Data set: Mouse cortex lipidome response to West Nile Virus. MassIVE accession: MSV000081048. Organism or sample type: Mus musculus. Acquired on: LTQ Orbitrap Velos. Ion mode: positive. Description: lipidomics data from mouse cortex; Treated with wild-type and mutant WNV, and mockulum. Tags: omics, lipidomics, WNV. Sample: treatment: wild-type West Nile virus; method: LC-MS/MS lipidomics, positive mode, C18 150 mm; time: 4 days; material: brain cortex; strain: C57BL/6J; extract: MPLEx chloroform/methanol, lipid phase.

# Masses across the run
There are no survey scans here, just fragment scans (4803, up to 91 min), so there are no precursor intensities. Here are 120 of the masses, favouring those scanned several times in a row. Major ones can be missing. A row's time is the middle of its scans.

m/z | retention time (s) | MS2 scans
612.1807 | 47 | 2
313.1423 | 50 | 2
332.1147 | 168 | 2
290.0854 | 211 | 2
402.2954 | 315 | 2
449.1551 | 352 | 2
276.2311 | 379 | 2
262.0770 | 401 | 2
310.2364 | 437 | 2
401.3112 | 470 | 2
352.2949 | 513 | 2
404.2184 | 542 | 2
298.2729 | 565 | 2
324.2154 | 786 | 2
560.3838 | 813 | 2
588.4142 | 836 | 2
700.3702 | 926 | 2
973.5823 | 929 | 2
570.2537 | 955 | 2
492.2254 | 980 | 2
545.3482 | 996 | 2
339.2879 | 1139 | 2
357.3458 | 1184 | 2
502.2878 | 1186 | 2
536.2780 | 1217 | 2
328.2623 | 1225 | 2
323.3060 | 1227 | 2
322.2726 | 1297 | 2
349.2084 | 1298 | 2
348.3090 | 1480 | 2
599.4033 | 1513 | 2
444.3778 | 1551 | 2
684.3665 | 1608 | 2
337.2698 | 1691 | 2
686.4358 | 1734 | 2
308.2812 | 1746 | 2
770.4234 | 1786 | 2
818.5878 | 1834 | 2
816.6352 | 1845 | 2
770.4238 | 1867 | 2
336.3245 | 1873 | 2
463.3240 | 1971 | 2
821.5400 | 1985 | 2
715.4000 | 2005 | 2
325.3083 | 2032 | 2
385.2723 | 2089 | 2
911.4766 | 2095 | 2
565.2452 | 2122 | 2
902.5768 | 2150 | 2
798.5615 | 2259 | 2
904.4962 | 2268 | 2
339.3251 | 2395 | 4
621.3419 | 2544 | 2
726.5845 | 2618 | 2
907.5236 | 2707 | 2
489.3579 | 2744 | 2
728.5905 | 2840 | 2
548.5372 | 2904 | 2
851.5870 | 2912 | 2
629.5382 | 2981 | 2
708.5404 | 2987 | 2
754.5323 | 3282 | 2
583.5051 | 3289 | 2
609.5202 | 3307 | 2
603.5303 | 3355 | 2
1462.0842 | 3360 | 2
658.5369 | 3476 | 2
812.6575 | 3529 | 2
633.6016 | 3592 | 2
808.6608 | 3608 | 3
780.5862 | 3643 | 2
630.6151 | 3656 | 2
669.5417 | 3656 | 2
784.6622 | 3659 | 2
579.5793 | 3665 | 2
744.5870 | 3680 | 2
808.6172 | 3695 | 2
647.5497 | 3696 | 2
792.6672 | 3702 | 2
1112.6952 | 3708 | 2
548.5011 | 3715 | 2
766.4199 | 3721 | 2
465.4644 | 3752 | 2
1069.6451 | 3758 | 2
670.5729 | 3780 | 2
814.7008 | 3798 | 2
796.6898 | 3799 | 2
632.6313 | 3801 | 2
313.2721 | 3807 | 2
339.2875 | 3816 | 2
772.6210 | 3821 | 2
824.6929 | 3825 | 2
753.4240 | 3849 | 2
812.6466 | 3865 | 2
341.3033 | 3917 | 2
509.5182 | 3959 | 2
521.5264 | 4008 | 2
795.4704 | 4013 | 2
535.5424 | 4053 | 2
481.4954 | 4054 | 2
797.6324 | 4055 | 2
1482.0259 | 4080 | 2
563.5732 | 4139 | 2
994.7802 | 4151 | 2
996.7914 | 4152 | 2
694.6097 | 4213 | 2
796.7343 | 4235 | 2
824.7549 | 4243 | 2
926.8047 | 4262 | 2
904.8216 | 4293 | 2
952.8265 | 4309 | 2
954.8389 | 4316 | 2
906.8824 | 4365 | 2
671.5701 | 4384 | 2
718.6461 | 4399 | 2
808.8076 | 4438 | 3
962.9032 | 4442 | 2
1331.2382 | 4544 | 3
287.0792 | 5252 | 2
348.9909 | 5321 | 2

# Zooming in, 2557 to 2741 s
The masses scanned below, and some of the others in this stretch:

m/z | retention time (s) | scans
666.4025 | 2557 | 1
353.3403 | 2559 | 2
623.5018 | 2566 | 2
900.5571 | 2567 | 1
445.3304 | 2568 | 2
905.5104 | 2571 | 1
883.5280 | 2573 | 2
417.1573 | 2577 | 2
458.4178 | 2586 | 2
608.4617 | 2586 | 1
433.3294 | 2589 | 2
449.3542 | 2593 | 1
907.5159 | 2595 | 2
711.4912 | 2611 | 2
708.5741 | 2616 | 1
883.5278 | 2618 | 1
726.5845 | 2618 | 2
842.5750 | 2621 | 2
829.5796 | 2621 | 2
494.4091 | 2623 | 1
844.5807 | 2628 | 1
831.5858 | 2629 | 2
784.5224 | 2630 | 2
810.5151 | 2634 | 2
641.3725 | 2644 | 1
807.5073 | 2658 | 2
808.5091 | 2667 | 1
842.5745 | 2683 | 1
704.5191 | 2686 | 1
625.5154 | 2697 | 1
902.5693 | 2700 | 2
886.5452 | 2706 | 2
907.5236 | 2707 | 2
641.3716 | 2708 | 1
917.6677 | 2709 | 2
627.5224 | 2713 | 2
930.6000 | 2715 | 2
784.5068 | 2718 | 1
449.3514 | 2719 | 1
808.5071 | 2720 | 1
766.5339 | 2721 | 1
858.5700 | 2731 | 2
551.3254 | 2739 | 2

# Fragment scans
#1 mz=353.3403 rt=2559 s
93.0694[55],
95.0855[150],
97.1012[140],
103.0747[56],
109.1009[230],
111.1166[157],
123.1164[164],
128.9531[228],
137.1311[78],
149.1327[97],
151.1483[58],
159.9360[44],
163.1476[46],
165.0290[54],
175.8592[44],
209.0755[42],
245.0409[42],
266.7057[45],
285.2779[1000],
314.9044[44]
Ion C23H45O2+, likely [M+H]+ of C23H44O2; structure open.
Fragment ions: 285.2779 C18H37O2+; 163.1476 C12H19+; 151.1483 C11H19+; 149.1327 C11H17+; 123.1164 C9H15+; 111.1166 C8H15+; 109.1009 C8H13+; 103.0747 C5H11O2+; 97.1012 C7H13+; 95.0855 C7H11+; 93.0694 C7H9+

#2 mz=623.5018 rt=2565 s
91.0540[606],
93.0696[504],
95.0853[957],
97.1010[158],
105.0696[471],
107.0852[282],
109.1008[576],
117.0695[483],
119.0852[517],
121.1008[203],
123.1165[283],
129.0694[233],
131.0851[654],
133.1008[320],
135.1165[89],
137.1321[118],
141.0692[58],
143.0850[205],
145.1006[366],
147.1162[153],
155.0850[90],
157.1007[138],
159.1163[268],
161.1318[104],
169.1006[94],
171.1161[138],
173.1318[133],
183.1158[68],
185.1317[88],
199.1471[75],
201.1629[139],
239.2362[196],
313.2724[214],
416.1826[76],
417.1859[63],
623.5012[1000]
Ion C41H67O4+, likely [M+H-H2O]+ of C41H68O5; structure open.
Fragment ions: 623.5012 precursor; 313.2724 C19H37O3+; 239.2362 C16H31O+; 201.1629 C15H21+; 199.1471 C15H19+; 185.1317 C14H17+; 183.1158 C14H15+; 173.1318 C13H17+; 171.1161 C13H15+; 169.1006 C13H13+; 161.1318 C12H17+; 159.1163 C12H15+; 157.1007 C12H13+; 155.0850 C12H11+; 147.1162 C11H15+; 145.1006 C11H13+; 143.0850 C11H11+; 141.0692 C11H9+; 137.1321 C10H17+; 135.1165 C10H15+; 133.1008 C10H13+; 131.0851 C10H11+; 129.0694 C10H9+; 123.1165 C9H15+; 121.1008 C9H13+; 119.0852 C9H11+; 117.0695 C9H9+; 109.1008 C8H13+; 107.0852 C8H11+; 105.0696 C8H9+; 97.1010 C7H13+; 95.0853 C7H11+; 93.0696 C7H9+; 91.0540 C7H7+

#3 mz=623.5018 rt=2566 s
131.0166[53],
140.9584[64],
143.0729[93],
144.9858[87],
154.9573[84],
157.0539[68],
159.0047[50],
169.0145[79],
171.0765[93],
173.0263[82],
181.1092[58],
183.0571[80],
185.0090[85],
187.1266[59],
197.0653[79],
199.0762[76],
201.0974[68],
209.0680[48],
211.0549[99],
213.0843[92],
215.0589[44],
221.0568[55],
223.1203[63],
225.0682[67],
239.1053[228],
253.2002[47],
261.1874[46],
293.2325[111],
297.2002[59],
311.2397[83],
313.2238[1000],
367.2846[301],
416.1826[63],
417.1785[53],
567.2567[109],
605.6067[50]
Ion formula C41H67O4+; adduct and structure open. A better scan would help confirm this. Much of the strong signal is not assigned to this ion.

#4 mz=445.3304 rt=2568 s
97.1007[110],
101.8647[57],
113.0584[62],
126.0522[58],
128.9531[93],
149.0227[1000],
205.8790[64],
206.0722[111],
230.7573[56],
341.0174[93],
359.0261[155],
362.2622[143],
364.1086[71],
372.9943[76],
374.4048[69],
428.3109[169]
Ion formula probably C28H45O4+. A better scan would help confirm this.
Fragment ions: 149.0227 C8H5O3+; 97.1007 C7H13+

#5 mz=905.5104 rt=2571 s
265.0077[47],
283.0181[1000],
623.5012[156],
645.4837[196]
Lipid PI 38:6 (C47H79O13P, [M+Na]+); chains and positions are not fixed.
Fragment ions: 283.0181 C6H13NaO9P+; 265.0077 C6H11NaO8P+

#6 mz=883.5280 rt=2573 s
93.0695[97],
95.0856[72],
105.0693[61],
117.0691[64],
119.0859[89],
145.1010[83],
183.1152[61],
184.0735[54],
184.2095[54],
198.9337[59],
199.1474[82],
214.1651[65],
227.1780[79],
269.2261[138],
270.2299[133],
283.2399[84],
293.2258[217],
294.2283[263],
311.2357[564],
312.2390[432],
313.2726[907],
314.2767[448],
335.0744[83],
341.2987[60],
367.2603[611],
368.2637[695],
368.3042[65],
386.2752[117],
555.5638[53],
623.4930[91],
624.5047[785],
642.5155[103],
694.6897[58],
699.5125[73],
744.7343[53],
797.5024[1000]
Appears at about the same time as scan 5, and the two masses fit one molecule, C47H79O13P, as [M+Na]+ there and [M+H]+ here. The ion is then C47H80O13P+.
Fragment ions: 367.2603 C18H40O5P+; 313.2726 C19H37O3+; 311.2357 C22H31O+; 293.2258 C22H29+; 269.2261 C20H29+; 227.1780 C17H23+; 199.1474 C15H19+; 145.1010 C11H13+; 119.0859 C9H11+; 117.0691 C9H9+; 105.0693 C8H9+; 95.0856 C7H11+; 93.0695 C7H9+

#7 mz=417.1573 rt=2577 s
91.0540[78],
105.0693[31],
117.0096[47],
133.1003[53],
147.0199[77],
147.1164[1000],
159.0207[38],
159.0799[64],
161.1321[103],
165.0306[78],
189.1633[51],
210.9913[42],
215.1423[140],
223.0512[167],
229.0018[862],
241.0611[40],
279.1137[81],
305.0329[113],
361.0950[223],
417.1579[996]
Tentatively CC(C)(C)c1ccc(OP2OCC3(COP(O)OC3)CO2)c(C(C)(C)C)c1 or a related isomer (C19H30O6P2, [M+H]+).
Ranked candidates for C19H30O6P2 [M+H]+: CC(C)(C)c1ccc(OP2OCC3(COP(O)OC3)CO2)c(C(C)(C)C)c1, p=0.35; not listed, p=0.65
Fragment ions: 417.1579 precursor; 361.0950 C15H23O6P2+; 305.0329 C11H15O6P2+; 279.1137 C15H20O3P+; 229.0018 C5H11O6P2+; 223.0512 C11H12O3P+; 215.1423 C15H19O+; 210.9913 C5H9O5P2+; 189.1633 C14H21+; 161.1321 C12H17+; 159.0799 C11H11O+; 147.1164 C11H15+; 147.0199 C5H8O3P+; 133.1003 C10H13+; 91.0540 C7H7+

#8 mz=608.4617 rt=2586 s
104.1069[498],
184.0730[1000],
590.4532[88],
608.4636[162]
lysophosphatidylcholine; LPC 24:0; C32H66NO7P; [M+H]+.
Fragment ions: 608.4636 precursor; 590.4532 C32H65NO6P+; 184.0730 C5H15NO4P+; 104.1069 C5H14NO+

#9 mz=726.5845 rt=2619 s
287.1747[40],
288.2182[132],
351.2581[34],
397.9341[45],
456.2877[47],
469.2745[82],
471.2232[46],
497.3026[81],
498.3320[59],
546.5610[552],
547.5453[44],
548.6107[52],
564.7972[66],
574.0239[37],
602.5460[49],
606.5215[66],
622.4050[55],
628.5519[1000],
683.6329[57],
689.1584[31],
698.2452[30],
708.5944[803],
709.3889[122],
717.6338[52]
Tentatively the lipid HexCer 36:2;O2 (C42H79NO8, [M+H]+). A better scan would help confirm this.
Fragment ions: 628.5519 C37H74NO6+; 606.5215 C41H68NO2+; 548.6107 C38H78N+; 547.5453 C37H71O2+; 546.5610 C37H72NO+

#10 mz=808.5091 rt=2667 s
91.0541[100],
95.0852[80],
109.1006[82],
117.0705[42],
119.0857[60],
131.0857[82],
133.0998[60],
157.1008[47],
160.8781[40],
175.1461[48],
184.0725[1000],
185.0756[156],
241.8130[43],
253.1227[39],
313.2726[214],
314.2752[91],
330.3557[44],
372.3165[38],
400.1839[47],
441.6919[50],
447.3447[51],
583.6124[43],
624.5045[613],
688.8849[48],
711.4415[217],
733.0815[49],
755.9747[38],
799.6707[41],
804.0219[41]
Ion C44H75NO10P+, likely [M+H]+ of C44H74NO10P; structure open.
Fragment ions: 447.3447 C28H47O4+; 313.2726 C19H37O3+; 184.0725 C5H15NO4P+; 157.1008 C12H13+; 131.0857 C10H11+; 119.0857 C9H11+; 117.0705 C9H9+; 109.1006 C8H13+; 95.0852 C7H11+; 91.0541 C7H7+

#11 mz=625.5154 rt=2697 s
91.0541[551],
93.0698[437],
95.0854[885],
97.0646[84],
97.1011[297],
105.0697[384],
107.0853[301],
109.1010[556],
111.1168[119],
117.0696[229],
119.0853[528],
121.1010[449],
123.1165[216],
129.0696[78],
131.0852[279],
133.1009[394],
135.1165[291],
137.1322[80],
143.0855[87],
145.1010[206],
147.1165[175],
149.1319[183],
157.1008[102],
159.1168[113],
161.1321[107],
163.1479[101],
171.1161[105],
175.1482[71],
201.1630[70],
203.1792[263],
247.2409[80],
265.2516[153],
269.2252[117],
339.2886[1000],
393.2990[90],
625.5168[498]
Ion C41H69O4+, likely [M+H-H2O]+ of C41H70O5; structure open.
Fragment ions: 625.5168 precursor; 393.2990 C24H41O4+; 339.2886 C21H39O3+; 269.2252 C20H29+; 265.2516 C18H33O+; 247.2409 C18H31+; 203.1792 C15H23+; 201.1630 C15H21+; 175.1482 C13H19+; 171.1161 C13H15+; 163.1479 C12H19+; 161.1321 C12H17+; 159.1168 C12H15+; 157.1008 C12H13+; 149.1319 C11H17+; 147.1165 C11H15+; 145.1010 C11H13+; 143.0855 C11H11+; 137.1322 C10H17+; 135.1165 C10H15+; 133.1009 C10H13+; 131.0852 C10H11+; 129.0696 C10H9+; 123.1165 C9H15+; 121.1010 C9H13+; 119.0853 C9H11+; 117.0696 C9H9+; 111.1168 C8H15+; 109.1010 C8H13+; 107.0853 C8H11+; 105.0697 C8H9+; 97.1011 C7H13+; 97.0646 C6H9O+; 95.0854 C7H11+; 93.0698 C7H9+; 91.0541 C7H7+

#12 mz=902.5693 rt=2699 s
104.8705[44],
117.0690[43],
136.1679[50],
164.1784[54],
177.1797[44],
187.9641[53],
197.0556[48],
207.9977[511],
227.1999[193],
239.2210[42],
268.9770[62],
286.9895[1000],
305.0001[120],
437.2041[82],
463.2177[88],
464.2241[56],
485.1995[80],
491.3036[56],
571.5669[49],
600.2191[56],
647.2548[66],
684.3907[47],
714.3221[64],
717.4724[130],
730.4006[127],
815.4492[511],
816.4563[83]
Probably PI 38:5, C47H81O13P, as [M+NH4]+. This ion alone may not settle the call.
Fragment ions: 730.4006 C37H63O12P+•; 464.2241 C17H39NO11P+; 227.1999 C14H27O2+; 117.0690 C9H9+

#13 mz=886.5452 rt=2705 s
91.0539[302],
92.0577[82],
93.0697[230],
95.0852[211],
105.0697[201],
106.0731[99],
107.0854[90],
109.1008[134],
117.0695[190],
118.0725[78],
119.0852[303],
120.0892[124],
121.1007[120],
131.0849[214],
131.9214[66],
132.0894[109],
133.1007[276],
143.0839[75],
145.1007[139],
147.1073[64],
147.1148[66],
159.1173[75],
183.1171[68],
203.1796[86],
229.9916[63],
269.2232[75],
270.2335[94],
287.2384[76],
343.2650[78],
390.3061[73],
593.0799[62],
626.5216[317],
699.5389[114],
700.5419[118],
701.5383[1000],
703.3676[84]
Ion formula probably C47H82O13P+. The selected precursor is its M+1 isotope peak.

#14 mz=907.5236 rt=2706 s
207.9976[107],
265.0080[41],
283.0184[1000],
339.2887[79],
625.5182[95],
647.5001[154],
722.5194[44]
Ion C47H81NaO13P+, likely [M+Na]+ of C47H81O13P; structure open.
Fragment ions: 339.2887 C21H39O3+; 283.0184 C6H13NaO9P+; 265.0080 C6H11NaO8P+

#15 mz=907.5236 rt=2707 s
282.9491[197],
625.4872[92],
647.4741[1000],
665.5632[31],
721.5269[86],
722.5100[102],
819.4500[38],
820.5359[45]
Ion C47H81NaO13P+, likely [M+Na]+ of C47H81O13P; structure open. A better scan would help confirm this.
Fragment ions: 282.9491 C6H4O11P+

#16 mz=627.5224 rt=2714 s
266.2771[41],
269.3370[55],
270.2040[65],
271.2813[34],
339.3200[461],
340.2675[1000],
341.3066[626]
Ion formula probably C41H69O4+. The selected precursor is its M+2 isotope peak.

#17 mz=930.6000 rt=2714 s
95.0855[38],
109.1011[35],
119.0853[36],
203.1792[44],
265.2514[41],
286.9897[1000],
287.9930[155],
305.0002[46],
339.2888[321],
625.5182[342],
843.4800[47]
Ion formula probably C49H89NO13P+.
Fragment ions: 339.2888 C21H39O3+; 265.2514 C18H33O+; 203.1792 C15H23+

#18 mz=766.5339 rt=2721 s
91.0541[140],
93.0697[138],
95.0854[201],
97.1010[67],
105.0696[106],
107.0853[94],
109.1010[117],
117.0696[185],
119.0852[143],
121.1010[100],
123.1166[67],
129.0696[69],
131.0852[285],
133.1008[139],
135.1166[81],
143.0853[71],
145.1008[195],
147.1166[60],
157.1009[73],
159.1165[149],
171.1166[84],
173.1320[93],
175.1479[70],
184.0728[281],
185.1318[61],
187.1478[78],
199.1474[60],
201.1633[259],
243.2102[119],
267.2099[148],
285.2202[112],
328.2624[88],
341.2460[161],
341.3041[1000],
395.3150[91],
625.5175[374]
Ion formula C43H77NO8P+; adduct and structure open.
Fragment ions: 625.5175 C41H69O4+; 395.3150 C24H43O4+; 341.3041 C21H41O3+; 328.2624 C22H34NO+; 285.2202 C20H29O+; 267.2099 C20H27+; 243.2102 C18H27+; 201.1633 C15H21+; 199.1474 C15H19+; 187.1478 C14H19+; 185.1318 C14H17+; 184.0728 C5H15NO4P+; 175.1479 C13H19+; 173.1320 C13H17+; 171.1166 C13H15+; 159.1165 C12H15+; 157.1009 C12H13+; 147.1166 C11H15+; 145.1008 C11H13+; 143.0853 C11H11+; 135.1166 C10H15+; 133.1008 C10H13+; 131.0852 C10H11+; 129.0696 C10H9+; 123.1166 C9H15+; 121.1010 C9H13+; 119.0852 C9H11+; 117.0696 C9H9+; 109.1010 C8H13+; 107.0853 C8H11+; 105.0696 C8H9+; 97.1010 C7H13+; 95.0854 C7H11+; 93.0697 C7H9+; 91.0541 C7H7+

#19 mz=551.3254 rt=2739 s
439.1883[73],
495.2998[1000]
Ion C34H48O4P+, likely [M+H]+ of C34H47O4P; structure open. A better scan would help confirm this.
Ranked candidates for C34H47O4P [M+H]+: bis(2,4-ditert-butylphenyl) phenyl phosphate, CC(C)(C)c1ccc(OP(=O)(Oc2ccccc2)Oc2ccc(C(C)(C)C)cc2C(C)(C)C)c(C(C)(C)C)c1, p=0.44; not listed, p=0.56
Fragment ions: 495.2998 C31H44O3P+

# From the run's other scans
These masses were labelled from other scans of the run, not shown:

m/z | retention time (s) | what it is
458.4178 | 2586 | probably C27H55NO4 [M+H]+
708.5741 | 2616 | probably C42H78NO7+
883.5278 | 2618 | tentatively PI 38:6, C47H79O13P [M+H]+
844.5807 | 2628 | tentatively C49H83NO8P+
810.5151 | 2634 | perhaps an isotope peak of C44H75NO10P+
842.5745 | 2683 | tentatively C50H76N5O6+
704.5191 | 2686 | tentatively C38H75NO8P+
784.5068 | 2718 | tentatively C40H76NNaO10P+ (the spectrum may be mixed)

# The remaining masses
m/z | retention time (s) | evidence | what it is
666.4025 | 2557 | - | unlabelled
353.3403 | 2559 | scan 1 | probably C23H44O2 [M+H]+
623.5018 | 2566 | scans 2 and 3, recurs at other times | probably C41H68O5 [M+H-H2O]+ (perhaps background, or a peak's tail)
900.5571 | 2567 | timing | probably [M+NH4]+ of the molecule that gives 905.5104 (PI 38:6)
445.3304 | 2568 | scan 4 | tentatively C28H45O4+
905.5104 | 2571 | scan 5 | PI 38:6, C47H79O13P [M+Na]+
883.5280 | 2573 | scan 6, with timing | probably [M+H]+ of the molecule that gives 905.5104 (PI 38:6)
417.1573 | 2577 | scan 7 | tentatively CC(C)(C)c1ccc(OP2OCC3(COP(O)OC3)CO2)c(C(C)(C)C)c1 or an isomer, C19H30O6P2 [M+H]+, usually a lab contaminant
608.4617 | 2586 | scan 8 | LPC 24:0, C32H66NO7P [M+H]+
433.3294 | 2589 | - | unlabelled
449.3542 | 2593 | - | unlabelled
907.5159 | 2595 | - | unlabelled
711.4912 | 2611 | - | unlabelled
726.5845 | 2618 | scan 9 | tentatively HexCer 36:2;O2, C42H79NO8 [M+H]+
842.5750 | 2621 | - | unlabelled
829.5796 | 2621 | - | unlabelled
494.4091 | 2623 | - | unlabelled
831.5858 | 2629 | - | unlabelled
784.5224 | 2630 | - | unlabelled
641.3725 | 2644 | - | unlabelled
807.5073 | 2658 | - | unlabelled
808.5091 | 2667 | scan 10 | probably C44H74NO10P [M+H]+
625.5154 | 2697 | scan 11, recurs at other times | probably C41H70O5 [M+H-H2O]+ (perhaps background, or a peak's tail)
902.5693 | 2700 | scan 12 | likely PI 38:5, C47H81O13P [M+NH4]+
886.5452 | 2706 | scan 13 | perhaps an isotope peak of C47H82O13P+
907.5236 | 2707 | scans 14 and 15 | probably C47H81O13P [M+Na]+
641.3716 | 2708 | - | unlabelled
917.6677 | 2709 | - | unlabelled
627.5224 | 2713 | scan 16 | perhaps an isotope peak of C41H69O4+
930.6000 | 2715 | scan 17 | tentatively C49H89NO13P+
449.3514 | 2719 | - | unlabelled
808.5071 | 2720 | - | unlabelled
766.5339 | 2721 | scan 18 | C43H77NO8P+
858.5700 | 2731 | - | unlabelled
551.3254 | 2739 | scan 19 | probably C34H47O4P [M+H]+

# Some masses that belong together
- At 2571 s, 3 masses probably come from one molecule, PI 38:6 (C47H79O13P): 905.5104 [M+Na]+, 883.5280 [M+H]+ and 900.5571 [M+NH4]+.